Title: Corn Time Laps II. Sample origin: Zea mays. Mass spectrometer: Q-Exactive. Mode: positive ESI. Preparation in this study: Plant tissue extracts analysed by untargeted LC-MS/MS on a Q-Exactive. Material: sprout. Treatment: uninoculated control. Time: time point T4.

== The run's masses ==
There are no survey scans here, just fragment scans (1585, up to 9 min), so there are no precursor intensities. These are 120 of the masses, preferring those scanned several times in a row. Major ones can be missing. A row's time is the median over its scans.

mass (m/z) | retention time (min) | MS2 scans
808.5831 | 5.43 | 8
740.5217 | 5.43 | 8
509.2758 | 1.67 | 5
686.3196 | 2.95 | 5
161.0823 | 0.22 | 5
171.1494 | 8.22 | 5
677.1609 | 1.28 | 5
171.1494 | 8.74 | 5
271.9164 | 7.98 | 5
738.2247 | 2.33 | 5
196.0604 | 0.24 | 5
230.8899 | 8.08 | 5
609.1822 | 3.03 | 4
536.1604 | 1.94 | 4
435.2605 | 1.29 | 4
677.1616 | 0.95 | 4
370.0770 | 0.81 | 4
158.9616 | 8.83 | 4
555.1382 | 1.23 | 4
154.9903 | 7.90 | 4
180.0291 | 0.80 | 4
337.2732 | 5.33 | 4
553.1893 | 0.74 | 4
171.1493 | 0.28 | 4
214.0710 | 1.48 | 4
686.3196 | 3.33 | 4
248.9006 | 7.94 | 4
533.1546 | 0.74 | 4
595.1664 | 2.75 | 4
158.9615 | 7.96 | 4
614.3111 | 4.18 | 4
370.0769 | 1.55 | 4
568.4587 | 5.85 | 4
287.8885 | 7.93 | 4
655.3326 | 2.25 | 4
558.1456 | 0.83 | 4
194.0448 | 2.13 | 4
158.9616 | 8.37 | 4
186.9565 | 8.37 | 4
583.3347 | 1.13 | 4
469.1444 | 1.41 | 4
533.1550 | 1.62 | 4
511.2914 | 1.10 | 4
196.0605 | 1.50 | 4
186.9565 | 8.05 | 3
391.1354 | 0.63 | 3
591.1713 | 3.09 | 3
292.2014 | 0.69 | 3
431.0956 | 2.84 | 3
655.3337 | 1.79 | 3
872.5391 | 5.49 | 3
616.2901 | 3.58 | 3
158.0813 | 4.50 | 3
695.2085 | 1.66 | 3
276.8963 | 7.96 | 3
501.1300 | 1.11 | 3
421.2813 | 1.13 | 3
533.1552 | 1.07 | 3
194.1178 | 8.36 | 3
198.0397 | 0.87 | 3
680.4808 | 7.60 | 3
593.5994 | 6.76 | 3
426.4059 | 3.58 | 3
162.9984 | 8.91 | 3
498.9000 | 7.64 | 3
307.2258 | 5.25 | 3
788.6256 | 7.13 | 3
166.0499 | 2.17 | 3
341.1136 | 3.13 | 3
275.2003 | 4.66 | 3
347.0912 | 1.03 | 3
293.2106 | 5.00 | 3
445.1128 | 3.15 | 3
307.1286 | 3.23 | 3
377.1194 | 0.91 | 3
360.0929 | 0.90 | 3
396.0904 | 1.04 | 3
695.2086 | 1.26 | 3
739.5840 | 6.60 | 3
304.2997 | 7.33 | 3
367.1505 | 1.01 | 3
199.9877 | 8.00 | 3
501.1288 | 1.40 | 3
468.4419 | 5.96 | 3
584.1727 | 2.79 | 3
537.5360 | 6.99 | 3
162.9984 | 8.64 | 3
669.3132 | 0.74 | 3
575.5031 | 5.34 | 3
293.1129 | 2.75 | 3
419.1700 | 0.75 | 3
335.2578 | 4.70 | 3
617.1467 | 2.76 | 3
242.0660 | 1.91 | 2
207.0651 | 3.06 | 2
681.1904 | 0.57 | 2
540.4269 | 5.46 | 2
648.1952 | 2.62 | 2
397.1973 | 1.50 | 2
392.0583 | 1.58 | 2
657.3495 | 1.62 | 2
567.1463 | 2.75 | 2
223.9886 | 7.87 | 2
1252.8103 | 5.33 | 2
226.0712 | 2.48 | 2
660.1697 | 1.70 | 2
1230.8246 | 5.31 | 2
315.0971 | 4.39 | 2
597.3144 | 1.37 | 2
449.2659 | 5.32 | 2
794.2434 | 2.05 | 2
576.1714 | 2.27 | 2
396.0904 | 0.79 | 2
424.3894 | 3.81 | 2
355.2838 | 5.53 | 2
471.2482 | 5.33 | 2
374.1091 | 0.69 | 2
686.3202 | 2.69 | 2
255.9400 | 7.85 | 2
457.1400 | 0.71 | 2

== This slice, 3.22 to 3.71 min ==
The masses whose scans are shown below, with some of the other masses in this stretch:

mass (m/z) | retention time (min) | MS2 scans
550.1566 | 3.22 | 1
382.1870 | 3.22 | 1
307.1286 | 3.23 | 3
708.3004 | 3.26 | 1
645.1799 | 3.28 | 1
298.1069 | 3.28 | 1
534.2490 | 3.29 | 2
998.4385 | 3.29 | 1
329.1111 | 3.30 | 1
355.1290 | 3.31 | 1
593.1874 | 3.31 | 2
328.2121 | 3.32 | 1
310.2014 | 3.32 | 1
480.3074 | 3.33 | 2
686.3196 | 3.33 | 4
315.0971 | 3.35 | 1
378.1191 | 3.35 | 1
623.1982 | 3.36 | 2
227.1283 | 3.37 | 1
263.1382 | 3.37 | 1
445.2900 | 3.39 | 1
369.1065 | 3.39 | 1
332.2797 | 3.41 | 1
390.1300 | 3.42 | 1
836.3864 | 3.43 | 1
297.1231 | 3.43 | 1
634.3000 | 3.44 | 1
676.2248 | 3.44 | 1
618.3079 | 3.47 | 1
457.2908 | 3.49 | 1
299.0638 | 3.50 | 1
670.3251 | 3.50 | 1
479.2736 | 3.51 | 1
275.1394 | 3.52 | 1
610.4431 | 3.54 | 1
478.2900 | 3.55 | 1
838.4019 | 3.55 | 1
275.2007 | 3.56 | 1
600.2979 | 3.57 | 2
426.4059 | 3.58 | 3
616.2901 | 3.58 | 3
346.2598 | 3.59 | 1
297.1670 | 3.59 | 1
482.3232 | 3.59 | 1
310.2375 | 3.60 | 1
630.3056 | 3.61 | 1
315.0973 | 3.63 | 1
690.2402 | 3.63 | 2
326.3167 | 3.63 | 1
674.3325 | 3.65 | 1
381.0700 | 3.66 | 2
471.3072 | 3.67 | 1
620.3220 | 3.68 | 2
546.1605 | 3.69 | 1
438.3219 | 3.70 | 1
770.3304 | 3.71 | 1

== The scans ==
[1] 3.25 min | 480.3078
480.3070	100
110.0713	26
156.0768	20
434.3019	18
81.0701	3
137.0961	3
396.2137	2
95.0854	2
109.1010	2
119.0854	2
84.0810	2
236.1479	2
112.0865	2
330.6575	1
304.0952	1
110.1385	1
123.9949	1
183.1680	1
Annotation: Precursor loses CH2O2 to 434.3019. Fragments with one fitting formula: 156.0768 C6H10N3O2+, 137.0961 C9H13O+, 119.0854 C9H11+, 112.0865 C5H10N3+, 110.0713 C5H8N3+, 109.1010 C8H13+, 95.0854 C7H11+, 84.0810 C5H10N+, 81.0701 C6H9+. Commonly read as 110.0713 (histidine immonium), though other structures fit. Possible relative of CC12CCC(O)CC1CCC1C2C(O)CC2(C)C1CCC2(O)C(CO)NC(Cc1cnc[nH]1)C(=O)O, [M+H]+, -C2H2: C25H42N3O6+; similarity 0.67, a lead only.

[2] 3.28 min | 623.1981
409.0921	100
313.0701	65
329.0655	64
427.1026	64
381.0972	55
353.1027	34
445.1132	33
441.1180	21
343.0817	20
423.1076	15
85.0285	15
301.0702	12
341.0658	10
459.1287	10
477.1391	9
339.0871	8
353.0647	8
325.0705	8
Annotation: Ion C29H35O15+, likely [M+H]+ of C29H34O15; structure open. Estimated probability 0.95.
Assigned peaks:
- 85.0285: C4H5O2+
- 301.0702: C16H13O6+
- 313.0701: C17H13O6+
- 325.0705: C18H13O6+
- 329.0655: C17H13O7+
- 339.0871: C19H15O6+
- 341.0658: C18H13O7+
- 343.0817: C18H15O7+
- 353.0647: C19H13O7+
- 353.1027: C20H17O6+
- 381.0972: C21H17O7+
- 427.1026: C22H19O9+
- 441.1180: C23H21O9+
- 445.1132: C22H21O10+
- 459.1287: C23H23O10+
- 477.1391: C23H25O11+

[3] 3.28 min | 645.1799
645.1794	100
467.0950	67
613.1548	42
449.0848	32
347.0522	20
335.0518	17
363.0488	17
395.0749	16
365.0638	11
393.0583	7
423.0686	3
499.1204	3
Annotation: Comes out with scan 2, and together they fit one molecule, C29H34O15, as [M+H]+ there and [M+Na]+ here. That would make the ion C29H34NaO15+.
Assigned peaks:
- 335.0518: C17H12NaO6+
- 347.0522: C18H12NaO6+
- 363.0488: C18H12NaO7+
- 365.0638: C18H14NaO7+
- 393.0583: C19H14NaO8+
- 423.0686: C20H16NaO9+
- 449.0848: C22H18NaO9+
- 467.0950: C22H20NaO10+
- 499.1204: C23H24NaO11+
- 613.1548: C28H30NaO14+ (CH4O lost)
- 645.1794: C29H34NaO15+ precursor

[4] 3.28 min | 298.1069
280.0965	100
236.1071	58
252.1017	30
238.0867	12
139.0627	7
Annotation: Best ion formula, uncertain: C17H16NO4+. Estimated probability 0.57.
Assigned peaks:
- 236.1071: C16H14NO+ (CH2O3 lost)
- 238.0867: C15H12NO2+ (C2H4O2 lost)
- 252.1017: C16H14NO2+ (CH2O2 lost)
- 280.0965: C17H14NO3+ (H2O lost)

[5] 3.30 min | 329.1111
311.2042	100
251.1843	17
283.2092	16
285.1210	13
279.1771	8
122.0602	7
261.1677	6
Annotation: Best ion formula, uncertain: C15H18N2NaO5+. This scan alone may not settle the call. Much of the strong signal is not assigned to this ion.

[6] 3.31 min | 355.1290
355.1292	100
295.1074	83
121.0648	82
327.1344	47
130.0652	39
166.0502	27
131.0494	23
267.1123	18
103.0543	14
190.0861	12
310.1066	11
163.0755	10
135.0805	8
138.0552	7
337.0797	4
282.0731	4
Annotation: Best ion formula, uncertain: C19H19N2O5+. Estimated probability 0.51.
Assigned peaks:
- 103.0543: C8H7+
- 121.0648: C8H9O+
- 130.0652: C9H8N+
- 131.0494: C9H7O+
- 135.0805: C9H11O+
- 138.0552: C7H8NO2+
- 163.0755: C10H11O2+
- 166.0502: C8H8NO3+
- 190.0861: C11H12NO2+
- 267.1123: C16H15N2O2+ (C3H4O3 lost)
- 295.1074: C17H15N2O3+ (C2H4O2 lost)
- 310.1066: C18H16NO4+ (CH3NO lost)
- 327.1344: C18H19N2O4+ (CO lost)
- 355.1292: C19H19N2O5+ precursor

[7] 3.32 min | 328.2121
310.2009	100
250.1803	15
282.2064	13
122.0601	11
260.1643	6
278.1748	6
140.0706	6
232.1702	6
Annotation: Ion formula C17H30NO5+; adduct and structure open. Estimated probability 0.99.
Assigned peaks:
- 122.0601: C7H8NO+
- 140.0706: C7H10NO2+
- 232.1702: C15H22NO+
- 250.1803: C15H24NO2+ (C2H6O3 lost)
- 260.1643: C16H22NO2+
- 278.1748: C16H24NO3+
- 282.2064: C16H28NO3+ (CH2O2 lost)
- 310.2009: C17H28NO4+ (H2O lost)

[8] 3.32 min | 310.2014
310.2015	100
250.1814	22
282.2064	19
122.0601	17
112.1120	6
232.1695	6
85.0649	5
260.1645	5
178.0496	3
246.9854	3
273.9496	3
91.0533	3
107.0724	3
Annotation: Ion formula C17H28NO4+; adduct and structure open. Estimated probability 0.99.
Assigned peaks:
- 85.0649: C5H9O+
- 107.0724: C7H9N+•
- 112.1120: C7H14N+
- 122.0601: C7H8NO+
- 232.1695: C15H22NO+ (C2H6O3 lost)
- 250.1814: C15H24NO2+ (C2H4O2 lost)
- 260.1645: C16H22NO2+
- 282.2064: C16H28NO3+ (CO lost)
- 310.2015: C17H28NO4+ precursor

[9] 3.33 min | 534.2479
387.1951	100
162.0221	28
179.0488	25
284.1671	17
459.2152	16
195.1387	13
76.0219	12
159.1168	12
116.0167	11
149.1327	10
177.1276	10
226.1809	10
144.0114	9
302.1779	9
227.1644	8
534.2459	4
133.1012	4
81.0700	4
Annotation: Ion C23H40N3O9S+, likely [M+H]+ of C23H39N3O9S; structure open. Estimated probability 0.94.
Assigned peaks:
- 76.0219: C2H6NS+
- 81.0700: C6H9+
- 116.0167: C4H6NOS+
- 133.1012: C10H13+
- 144.0114: C5H6NO2S+
- 149.1327: C11H17+
- 159.1168: C12H15+
- 162.0221: C5H8NO3S+
- 177.1276: C12H17O+
- 195.1387: C12H19O2+
- 226.1809: C13H24NO2+
- 227.1644: C13H23O3+
- 284.1671: C15H26NO2S+
- 302.1779: C15H28NO3S+
- 387.1951: C18H31N2O5S+
- 459.2152: C21H35N2O7S+ (C2H5NO2 lost)
- 534.2459: C23H40N3O9S+ precursor

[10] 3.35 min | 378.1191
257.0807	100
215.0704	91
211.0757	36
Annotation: Ranked ion formulas (unconfirmed): C18H20NO8+ 0.86. If right, neutral C18H16O8, [M+NH4]+. If C18H20NO8+: fragments: 257.0807 C15H13O4+, 215.0704 C13H11O3+, 211.0757 C14H11O2+.

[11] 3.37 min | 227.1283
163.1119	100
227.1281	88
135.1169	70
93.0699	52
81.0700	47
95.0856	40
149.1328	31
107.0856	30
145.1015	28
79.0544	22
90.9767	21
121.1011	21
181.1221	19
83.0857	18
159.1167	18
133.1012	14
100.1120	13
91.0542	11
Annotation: Ion C12H19O4+, likely [M+H]+ of C12H18O4; structure open. Estimated probability 0.88.
Assigned peaks:
- 79.0544: C6H7+
- 81.0700: C6H9+
- 83.0857: C6H11+
- 91.0542: C7H7+
- 93.0699: C7H9+
- 95.0856: C7H11+
- 107.0856: C8H11+
- 121.1011: C9H13+
- 133.1012: C10H13+ (C2H6O4 lost)
- 135.1169: C10H15+ (C2H4O4 lost)
- 145.1015: C11H13+
- 149.1328: C11H17+ (CH2O4 lost)
- 163.1119: C11H15O+ (CH2O2 + H2O lost)
- 181.1221: C11H17O2+ (CH2O2 lost)
- 227.1281: C12H19O4+ precursor

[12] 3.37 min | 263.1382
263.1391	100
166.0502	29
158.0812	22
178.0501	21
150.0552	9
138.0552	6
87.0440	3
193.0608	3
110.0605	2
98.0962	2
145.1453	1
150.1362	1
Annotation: Ranked ion formulas (unconfirmed): C14H19N2O3+ 0.58. If C14H19N2O3+: assigned ions: 193.0608 C9H9N2O3+, 178.0501 C9H8NO3+, 166.0502 C8H8NO3+, 158.0812 C7H12NO3+, 150.0552 C8H8NO2+, 138.0552 C7H8NO2+, 110.0605 C6H8NO+, 98.0962 C6H12N+, 87.0440 C4H7O2+.

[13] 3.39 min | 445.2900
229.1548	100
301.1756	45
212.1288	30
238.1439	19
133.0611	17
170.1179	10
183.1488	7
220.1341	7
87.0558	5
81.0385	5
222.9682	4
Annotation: Fragments with one fitting formula: 170.1179 C9H16NO2+, 87.0558 C3H7N2O+. Ranked ion formulas (unconfirmed): C22H41N2O7+ 0.40.

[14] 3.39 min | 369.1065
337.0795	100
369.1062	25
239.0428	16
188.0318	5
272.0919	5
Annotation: Precursor loses CH4O to 337.0795. Ranked ion formulas (unconfirmed): C17H16F3N2O4+ 0.19; C12H22N2O9P+ 0.10.

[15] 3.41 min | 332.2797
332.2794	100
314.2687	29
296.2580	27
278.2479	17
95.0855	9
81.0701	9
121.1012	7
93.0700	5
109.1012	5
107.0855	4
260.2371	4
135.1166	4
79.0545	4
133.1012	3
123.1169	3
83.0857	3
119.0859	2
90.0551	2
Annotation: Ion C18H38NO4+, likely [M+H]+ of C18H37NO4; structure open. Estimated probability 0.87.
Assigned peaks:
- 79.0545: C6H7+
- 81.0701: C6H9+
- 83.0857: C6H11+
- 90.0551: C3H8NO2+
- 93.0700: C7H9+
- 95.0855: C7H11+
- 107.0855: C8H11+
- 109.1012: C8H13+
- 119.0859: C9H11+
- 121.1012: C9H13+
- 123.1169: C9H15+
- 133.1012: C10H13+
- 135.1166: C10H15+
- 260.2371: C18H30N+
- 278.2479: C18H32NO+ (3 H2O lost)
- 296.2580: C18H34NO2+ (2 H2O lost)
- 314.2687: C18H36NO3+ (H2O lost)
- 332.2794: C18H38NO4+ precursor

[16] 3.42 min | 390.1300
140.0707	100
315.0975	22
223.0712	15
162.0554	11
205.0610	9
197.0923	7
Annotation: Level 4: C18H19N3O7 | [M+H]+.
Assigned peaks:
- 140.0707: C7H10NO2+
- 162.0554: C9H8NO2+
- 197.0923: C9H13N2O3+
- 205.0610: C10H9N2O3+
- 223.0712: C10H11N2O4+
- 315.0975: C16H15N2O5+ (C2H5NO2 lost)

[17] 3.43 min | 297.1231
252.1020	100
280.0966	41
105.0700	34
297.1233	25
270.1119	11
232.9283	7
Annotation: Ion formula C17H17N2O3+; adduct and structure open. Estimated probability 0.96.
Assigned peaks:
- 105.0700: C8H9+
- 252.1020: C16H14NO2+ (CH3NO lost)
- 270.1119: C16H16NO3+ (HCN lost)
- 280.0966: C17H14NO3+ (NH3 lost)
- 297.1233: C17H17N2O3+ precursor

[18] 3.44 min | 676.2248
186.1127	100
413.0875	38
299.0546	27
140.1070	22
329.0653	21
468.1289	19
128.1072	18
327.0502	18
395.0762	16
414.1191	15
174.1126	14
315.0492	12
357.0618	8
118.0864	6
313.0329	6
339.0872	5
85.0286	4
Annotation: Best ion formula, uncertain: C32H38NO15+. Estimated probability 0.56.
Assigned peaks:
- 85.0286: C4H5O2+
- 118.0864: C5H12NO2+
- 128.1072: C7H14NO+
- 140.1070: C8H14NO+
- 174.1126: C8H16NO3+
- 186.1127: C9H16NO3+
- 299.0546: C16H11O6+
- 315.0492: C16H11O7+
- 327.0502: C17H11O7+
- 329.0653: C17H13O7+
- 339.0872: C19H15O6+
- 357.0618: C18H13O8+
- 395.0762: C21H15O8+
- 413.0875: C21H17O9+
- 414.1191: C21H20NO8+
- 468.1289: C24H22NO9+

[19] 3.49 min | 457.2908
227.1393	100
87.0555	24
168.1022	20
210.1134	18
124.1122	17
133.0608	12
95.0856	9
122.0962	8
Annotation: Ranked ion formulas (unconfirmed): C23H41N2O7+ 0.65. If right, neutral C23H40N2O7, [M+H]+. If C23H41N2O7+: peaks explained: 227.1393 C11H19N2O3+, 210.1134 C11H16NO3+, 168.1022 C9H14NO2+, 133.0608 C4H9N2O3+, 124.1122 C8H14N+, 122.0962 C8H12N+, 95.0856 C7H11+, 87.0555 C3H7N2O+.

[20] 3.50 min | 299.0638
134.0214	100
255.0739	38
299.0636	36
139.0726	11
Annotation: Precursor loses CO2 to 255.0739. Ranked ion formulas (unconfirmed): C13H12N2NaO5+ 0.08.

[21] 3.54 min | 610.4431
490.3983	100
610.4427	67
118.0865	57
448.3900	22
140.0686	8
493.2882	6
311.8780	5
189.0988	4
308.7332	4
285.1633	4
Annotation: Precursor loses C6H10O5 to 448.3900. Fragments with one fitting formula: 118.0865 C5H12NO2+. Ranked ion formulas (unconfirmed): C33H60N3O7+ 0.24.

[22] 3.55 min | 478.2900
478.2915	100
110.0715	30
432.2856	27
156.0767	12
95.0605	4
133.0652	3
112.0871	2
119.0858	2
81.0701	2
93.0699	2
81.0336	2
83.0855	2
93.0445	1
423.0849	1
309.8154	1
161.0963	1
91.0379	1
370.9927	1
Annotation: Best ion formula, uncertain: C25H40N3O6+. This scan alone may not settle the call. Estimated probability 0.74.
Assigned peaks:
- 81.0336: C5H5O+
- 81.0701: C6H9+
- 83.0855: C6H11+
- 93.0445: C5H5N2+
- 93.0699: C7H9+
- 95.0605: C5H7N2+
- 110.0715: C5H8N3+
- 112.0871: C5H10N3+
- 119.0858: C9H11+
- 133.0652: C9H9O+
- 156.0767: C6H10N3O2+
- 161.0963: C11H13O+
- 432.2856: C24H38N3O4+ (CH2O2 lost)
- 478.2915: C25H40N3O6+ precursor

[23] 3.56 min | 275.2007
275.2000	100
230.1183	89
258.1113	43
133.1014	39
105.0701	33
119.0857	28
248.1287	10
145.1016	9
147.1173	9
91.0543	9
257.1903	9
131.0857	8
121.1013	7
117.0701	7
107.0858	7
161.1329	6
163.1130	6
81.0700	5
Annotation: Ion formula C18H27O2+; adduct and structure open.

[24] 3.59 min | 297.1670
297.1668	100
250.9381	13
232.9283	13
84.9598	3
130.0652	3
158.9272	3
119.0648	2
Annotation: Reads as inorganic or metal-containing ion. Estimated probability 0.80.

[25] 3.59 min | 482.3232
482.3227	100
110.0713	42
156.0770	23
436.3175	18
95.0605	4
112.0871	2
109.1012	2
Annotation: Ion C25H44N3O6+, likely [M+H]+ of C25H43N3O6; structure open. Estimated probability 0.74.
Assigned peaks:
- 95.0605: C5H7N2+
- 109.1012: C8H13+
- 110.0713: C5H8N3+
- 112.0871: C5H10N3+
- 156.0770: C6H10N3O2+
- 436.3175: C24H42N3O4+ (CH2O2 lost)
- 482.3227: C25H44N3O6+ precursor

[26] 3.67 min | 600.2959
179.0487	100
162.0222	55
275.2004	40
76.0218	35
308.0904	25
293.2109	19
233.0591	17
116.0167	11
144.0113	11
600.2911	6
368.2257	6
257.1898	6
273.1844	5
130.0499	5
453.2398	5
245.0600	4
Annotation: Best ion formula, uncertain: C28H46N3O9S+. Estimated probability 0.86. Likely class: Carboxylic acids and derivatives.
Assigned peaks:
- 76.0218: C2H6NS+
- 116.0167: C4H6NOS+
- 130.0499: C5H8NO3+
- 144.0113: C5H6NO2S+
- 162.0222: C5H8NO3S+
- 257.1898: C18H25O+
- 273.1844: C18H25O2+
- 275.2004: C18H27O2+
- 293.2109: C18H29O3+
- 308.0904: C10H18N3O6S+
- 368.2257: C20H34NO3S+
- 453.2398: C26H33N2O5+
- 600.2911: C28H46N3O9S+ precursor

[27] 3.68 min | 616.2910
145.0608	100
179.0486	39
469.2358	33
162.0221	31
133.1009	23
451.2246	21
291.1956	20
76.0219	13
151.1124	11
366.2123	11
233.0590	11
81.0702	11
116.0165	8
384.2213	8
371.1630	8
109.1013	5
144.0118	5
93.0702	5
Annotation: Ion C28H46N3O10S+, likely [M+H]+ of C28H45N3O10S; structure open. This scan alone may not settle the call. Estimated probability 0.71.
Assigned peaks:
- 76.0219: C2H6NS+
- 81.0702: C6H9+
- 93.0702: C7H9+
- 109.1013: C8H13+
- 116.0165: C4H6NOS+
- 133.1009: C10H13+
- 144.0118: C5H6NO2S+
- 145.0608: C5H9N2O3+
- 151.1124: C10H15O+
- 162.0221: C5H8NO3S+
- 291.1956: C18H27O3+
- 366.2123: C16H32NO8+
- 371.1630: C17H27N2O5S+

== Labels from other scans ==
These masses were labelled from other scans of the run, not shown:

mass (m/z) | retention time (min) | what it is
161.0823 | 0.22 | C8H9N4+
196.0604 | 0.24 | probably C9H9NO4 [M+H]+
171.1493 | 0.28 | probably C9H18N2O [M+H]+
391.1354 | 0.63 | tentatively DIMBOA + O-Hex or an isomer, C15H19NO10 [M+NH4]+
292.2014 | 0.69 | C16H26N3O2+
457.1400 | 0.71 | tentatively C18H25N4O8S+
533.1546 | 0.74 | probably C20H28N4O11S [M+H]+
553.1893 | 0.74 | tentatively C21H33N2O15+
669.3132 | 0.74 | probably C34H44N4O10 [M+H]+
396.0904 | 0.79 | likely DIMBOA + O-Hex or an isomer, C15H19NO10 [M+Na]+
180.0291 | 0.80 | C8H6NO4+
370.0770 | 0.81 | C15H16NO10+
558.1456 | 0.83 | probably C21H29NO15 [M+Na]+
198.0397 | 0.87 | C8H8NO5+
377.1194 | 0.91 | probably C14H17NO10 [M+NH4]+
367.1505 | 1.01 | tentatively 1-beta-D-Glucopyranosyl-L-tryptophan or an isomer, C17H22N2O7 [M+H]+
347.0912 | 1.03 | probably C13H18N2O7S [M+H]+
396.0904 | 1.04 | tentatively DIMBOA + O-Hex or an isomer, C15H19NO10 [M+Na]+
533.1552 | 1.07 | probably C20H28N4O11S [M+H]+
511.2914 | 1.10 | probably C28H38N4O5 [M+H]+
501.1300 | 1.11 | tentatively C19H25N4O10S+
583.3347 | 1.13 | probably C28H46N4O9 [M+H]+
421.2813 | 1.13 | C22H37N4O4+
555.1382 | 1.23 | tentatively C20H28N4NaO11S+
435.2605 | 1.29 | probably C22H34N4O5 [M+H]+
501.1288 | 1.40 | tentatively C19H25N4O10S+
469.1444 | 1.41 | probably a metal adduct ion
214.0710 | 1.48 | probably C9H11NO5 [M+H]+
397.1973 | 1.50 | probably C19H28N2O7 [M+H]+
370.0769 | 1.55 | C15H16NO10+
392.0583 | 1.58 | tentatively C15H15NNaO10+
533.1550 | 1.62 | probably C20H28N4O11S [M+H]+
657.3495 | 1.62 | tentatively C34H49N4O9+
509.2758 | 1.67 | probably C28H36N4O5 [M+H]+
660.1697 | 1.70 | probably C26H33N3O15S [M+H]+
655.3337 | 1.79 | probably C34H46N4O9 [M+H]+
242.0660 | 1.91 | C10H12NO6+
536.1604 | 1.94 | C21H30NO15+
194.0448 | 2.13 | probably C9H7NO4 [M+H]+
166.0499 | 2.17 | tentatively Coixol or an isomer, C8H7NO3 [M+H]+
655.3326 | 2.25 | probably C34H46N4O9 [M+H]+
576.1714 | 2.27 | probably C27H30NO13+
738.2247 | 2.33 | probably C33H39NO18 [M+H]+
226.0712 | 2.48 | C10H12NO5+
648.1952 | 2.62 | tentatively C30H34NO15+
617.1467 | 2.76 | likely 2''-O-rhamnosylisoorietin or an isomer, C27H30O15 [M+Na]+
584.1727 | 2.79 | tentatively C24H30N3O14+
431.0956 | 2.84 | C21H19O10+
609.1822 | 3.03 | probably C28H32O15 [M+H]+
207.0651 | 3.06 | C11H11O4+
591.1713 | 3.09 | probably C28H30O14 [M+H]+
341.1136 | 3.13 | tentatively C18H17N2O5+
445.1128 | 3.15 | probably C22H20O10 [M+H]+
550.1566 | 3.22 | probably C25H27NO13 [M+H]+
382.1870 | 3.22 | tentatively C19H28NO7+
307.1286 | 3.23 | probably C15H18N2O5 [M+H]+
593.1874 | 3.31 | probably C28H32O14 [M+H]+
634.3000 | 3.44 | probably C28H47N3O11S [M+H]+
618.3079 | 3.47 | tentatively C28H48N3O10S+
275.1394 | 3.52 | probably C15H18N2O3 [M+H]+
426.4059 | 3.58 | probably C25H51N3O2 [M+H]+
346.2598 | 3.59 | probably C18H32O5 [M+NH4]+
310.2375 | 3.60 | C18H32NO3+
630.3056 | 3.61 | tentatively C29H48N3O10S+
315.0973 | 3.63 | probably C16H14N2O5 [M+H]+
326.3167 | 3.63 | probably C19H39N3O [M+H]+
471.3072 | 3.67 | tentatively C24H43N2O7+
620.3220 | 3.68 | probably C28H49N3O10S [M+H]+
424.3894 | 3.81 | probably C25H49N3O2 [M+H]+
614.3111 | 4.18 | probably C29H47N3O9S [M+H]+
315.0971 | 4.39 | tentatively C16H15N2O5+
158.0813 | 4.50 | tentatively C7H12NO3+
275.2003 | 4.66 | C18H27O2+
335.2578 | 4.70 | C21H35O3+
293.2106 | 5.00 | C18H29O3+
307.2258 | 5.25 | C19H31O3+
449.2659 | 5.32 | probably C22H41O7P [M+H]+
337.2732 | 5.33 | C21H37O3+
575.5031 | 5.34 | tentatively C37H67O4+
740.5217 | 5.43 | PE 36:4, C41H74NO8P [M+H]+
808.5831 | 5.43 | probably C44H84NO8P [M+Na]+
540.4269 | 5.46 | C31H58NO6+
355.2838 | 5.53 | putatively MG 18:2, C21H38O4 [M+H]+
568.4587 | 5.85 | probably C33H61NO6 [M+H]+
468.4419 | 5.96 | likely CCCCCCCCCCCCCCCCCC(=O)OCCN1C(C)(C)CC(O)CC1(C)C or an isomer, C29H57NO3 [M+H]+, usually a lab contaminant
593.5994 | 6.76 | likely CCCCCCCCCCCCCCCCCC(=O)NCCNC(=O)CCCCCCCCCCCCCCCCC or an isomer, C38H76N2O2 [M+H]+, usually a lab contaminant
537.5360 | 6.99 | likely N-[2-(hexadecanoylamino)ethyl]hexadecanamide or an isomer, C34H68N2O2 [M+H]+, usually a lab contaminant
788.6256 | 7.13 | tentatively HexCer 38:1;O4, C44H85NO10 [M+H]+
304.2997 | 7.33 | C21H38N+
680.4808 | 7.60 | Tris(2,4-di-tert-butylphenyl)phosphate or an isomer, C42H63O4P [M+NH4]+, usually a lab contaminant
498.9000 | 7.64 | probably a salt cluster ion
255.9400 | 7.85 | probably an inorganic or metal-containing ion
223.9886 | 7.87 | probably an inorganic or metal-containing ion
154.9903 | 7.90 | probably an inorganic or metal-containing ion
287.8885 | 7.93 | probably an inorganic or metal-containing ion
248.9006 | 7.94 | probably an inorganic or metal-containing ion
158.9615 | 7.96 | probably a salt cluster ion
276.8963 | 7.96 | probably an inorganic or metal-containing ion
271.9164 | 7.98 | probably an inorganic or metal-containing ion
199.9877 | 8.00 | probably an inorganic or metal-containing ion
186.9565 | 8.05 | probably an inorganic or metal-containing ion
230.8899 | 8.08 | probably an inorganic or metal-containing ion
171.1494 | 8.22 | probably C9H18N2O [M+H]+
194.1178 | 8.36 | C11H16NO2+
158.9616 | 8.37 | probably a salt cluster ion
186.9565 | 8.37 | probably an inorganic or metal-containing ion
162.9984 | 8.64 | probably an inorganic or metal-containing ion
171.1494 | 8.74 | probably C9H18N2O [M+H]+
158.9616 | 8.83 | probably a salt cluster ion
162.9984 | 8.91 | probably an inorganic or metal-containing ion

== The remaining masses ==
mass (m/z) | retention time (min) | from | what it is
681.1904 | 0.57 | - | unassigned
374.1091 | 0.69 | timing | probably [M+H]+ of the molecule that gives 391.1354 (tentatively DIMBOA + O-Hex or an isomer)
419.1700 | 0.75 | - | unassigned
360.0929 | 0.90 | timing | probably [M+H]+ of the molecule that gives 377.1194 (C14H17NO10)
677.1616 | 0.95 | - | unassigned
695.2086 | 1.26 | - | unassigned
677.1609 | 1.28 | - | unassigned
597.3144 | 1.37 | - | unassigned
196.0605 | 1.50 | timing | probably [M+H-H2O]+ of the molecule that gives 214.0710 (C9H11NO5)
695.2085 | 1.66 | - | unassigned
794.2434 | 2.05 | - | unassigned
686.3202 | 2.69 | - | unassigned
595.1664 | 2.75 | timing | probably [M+H]+ of the molecule that gives 617.1467 (likely 2''-O-rhamnosylisoorietin or an isomer)
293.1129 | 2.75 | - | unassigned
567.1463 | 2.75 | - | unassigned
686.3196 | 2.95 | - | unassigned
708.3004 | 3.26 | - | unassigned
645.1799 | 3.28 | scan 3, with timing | probably [M+Na]+ of the molecule that gives 623.1982 (C29H34O15)
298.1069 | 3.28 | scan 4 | tentatively C17H16NO4+
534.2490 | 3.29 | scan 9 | probably C23H39N3O9S [M+H]+
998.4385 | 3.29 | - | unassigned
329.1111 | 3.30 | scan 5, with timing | probably [M+Na]+ of the molecule that gives 307.1286 (C15H18N2O5)
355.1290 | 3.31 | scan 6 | tentatively C19H19N2O5+
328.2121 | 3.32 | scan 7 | C17H30NO5+
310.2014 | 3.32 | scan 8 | C17H28NO4+
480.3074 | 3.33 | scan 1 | unassigned
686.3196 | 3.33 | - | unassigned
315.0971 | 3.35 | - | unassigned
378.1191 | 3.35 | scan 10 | unassigned
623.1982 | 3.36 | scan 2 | probably C29H34O15 [M+H]+
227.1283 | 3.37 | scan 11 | probably C12H18O4 [M+H]+
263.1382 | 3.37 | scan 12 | unassigned
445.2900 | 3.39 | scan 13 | unassigned
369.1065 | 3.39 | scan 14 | unassigned
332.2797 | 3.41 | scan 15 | probably C18H37NO4 [M+H]+
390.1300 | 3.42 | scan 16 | probably C18H19N3O7 [M+H]+
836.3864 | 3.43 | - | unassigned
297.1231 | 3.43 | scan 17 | C17H17N2O3+
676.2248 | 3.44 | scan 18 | tentatively C32H38NO15+
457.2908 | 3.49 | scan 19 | unassigned
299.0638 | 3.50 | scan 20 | unassigned
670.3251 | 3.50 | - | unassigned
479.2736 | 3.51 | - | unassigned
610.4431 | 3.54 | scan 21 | unassigned
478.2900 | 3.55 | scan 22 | tentatively C25H40N3O6+
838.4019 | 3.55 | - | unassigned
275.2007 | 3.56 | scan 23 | probably C18H27O2+
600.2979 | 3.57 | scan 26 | tentatively C28H46N3O9S+
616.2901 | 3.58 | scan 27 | probably C28H45N3O10S [M+H]+
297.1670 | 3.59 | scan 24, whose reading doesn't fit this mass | unassigned
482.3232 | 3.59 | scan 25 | probably C25H43N3O6 [M+H]+
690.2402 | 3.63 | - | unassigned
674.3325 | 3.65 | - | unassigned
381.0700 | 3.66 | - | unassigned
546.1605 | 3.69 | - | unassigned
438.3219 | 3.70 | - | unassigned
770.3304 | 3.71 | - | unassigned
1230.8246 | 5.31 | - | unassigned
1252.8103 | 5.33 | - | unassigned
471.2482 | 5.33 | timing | probably [M+Na]+ of the molecule that gives 449.2659 (C22H41O7P)
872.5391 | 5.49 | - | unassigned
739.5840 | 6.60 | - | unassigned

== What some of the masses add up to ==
- At 0.63 min, 2 masses probably come from one molecule, tentatively DIMBOA + O-Hex or an isomer (C15H19NO10): 391.1354 [M+NH4]+ and 374.1091 [M+H]+.
- At 0.91 min, 2 masses probably come from one molecule, C14H17NO10: 377.1194 [M+NH4]+ and 360.0929 [M+H]+.
- At 1.48 min, 2 masses probably come from one molecule, C9H11NO5: 214.0710 [M+H]+ and 196.0605 [M+H-H2O]+.
- At 2.76 min, 2 masses probably come from one molecule, likely 2''-O-rhamnosylisoorietin or an isomer (C27H30O15): 617.1467 [M+Na]+ and 595.1664 [M+H]+.
- At 3.23 min, 2 masses probably come from one molecule, C15H18N2O5: 307.1286 [M+H]+ and 329.1111 [M+Na]+.
- At 3.36 min, 2 masses probably come from one molecule, C29H34O15: 623.1982 [M+H]+ and 645.1799 [M+Na]+.
- At 5.32 min, 2 masses probably come from one molecule, C22H41O7P: 449.2659 [M+H]+ and 471.2482 [M+Na]+.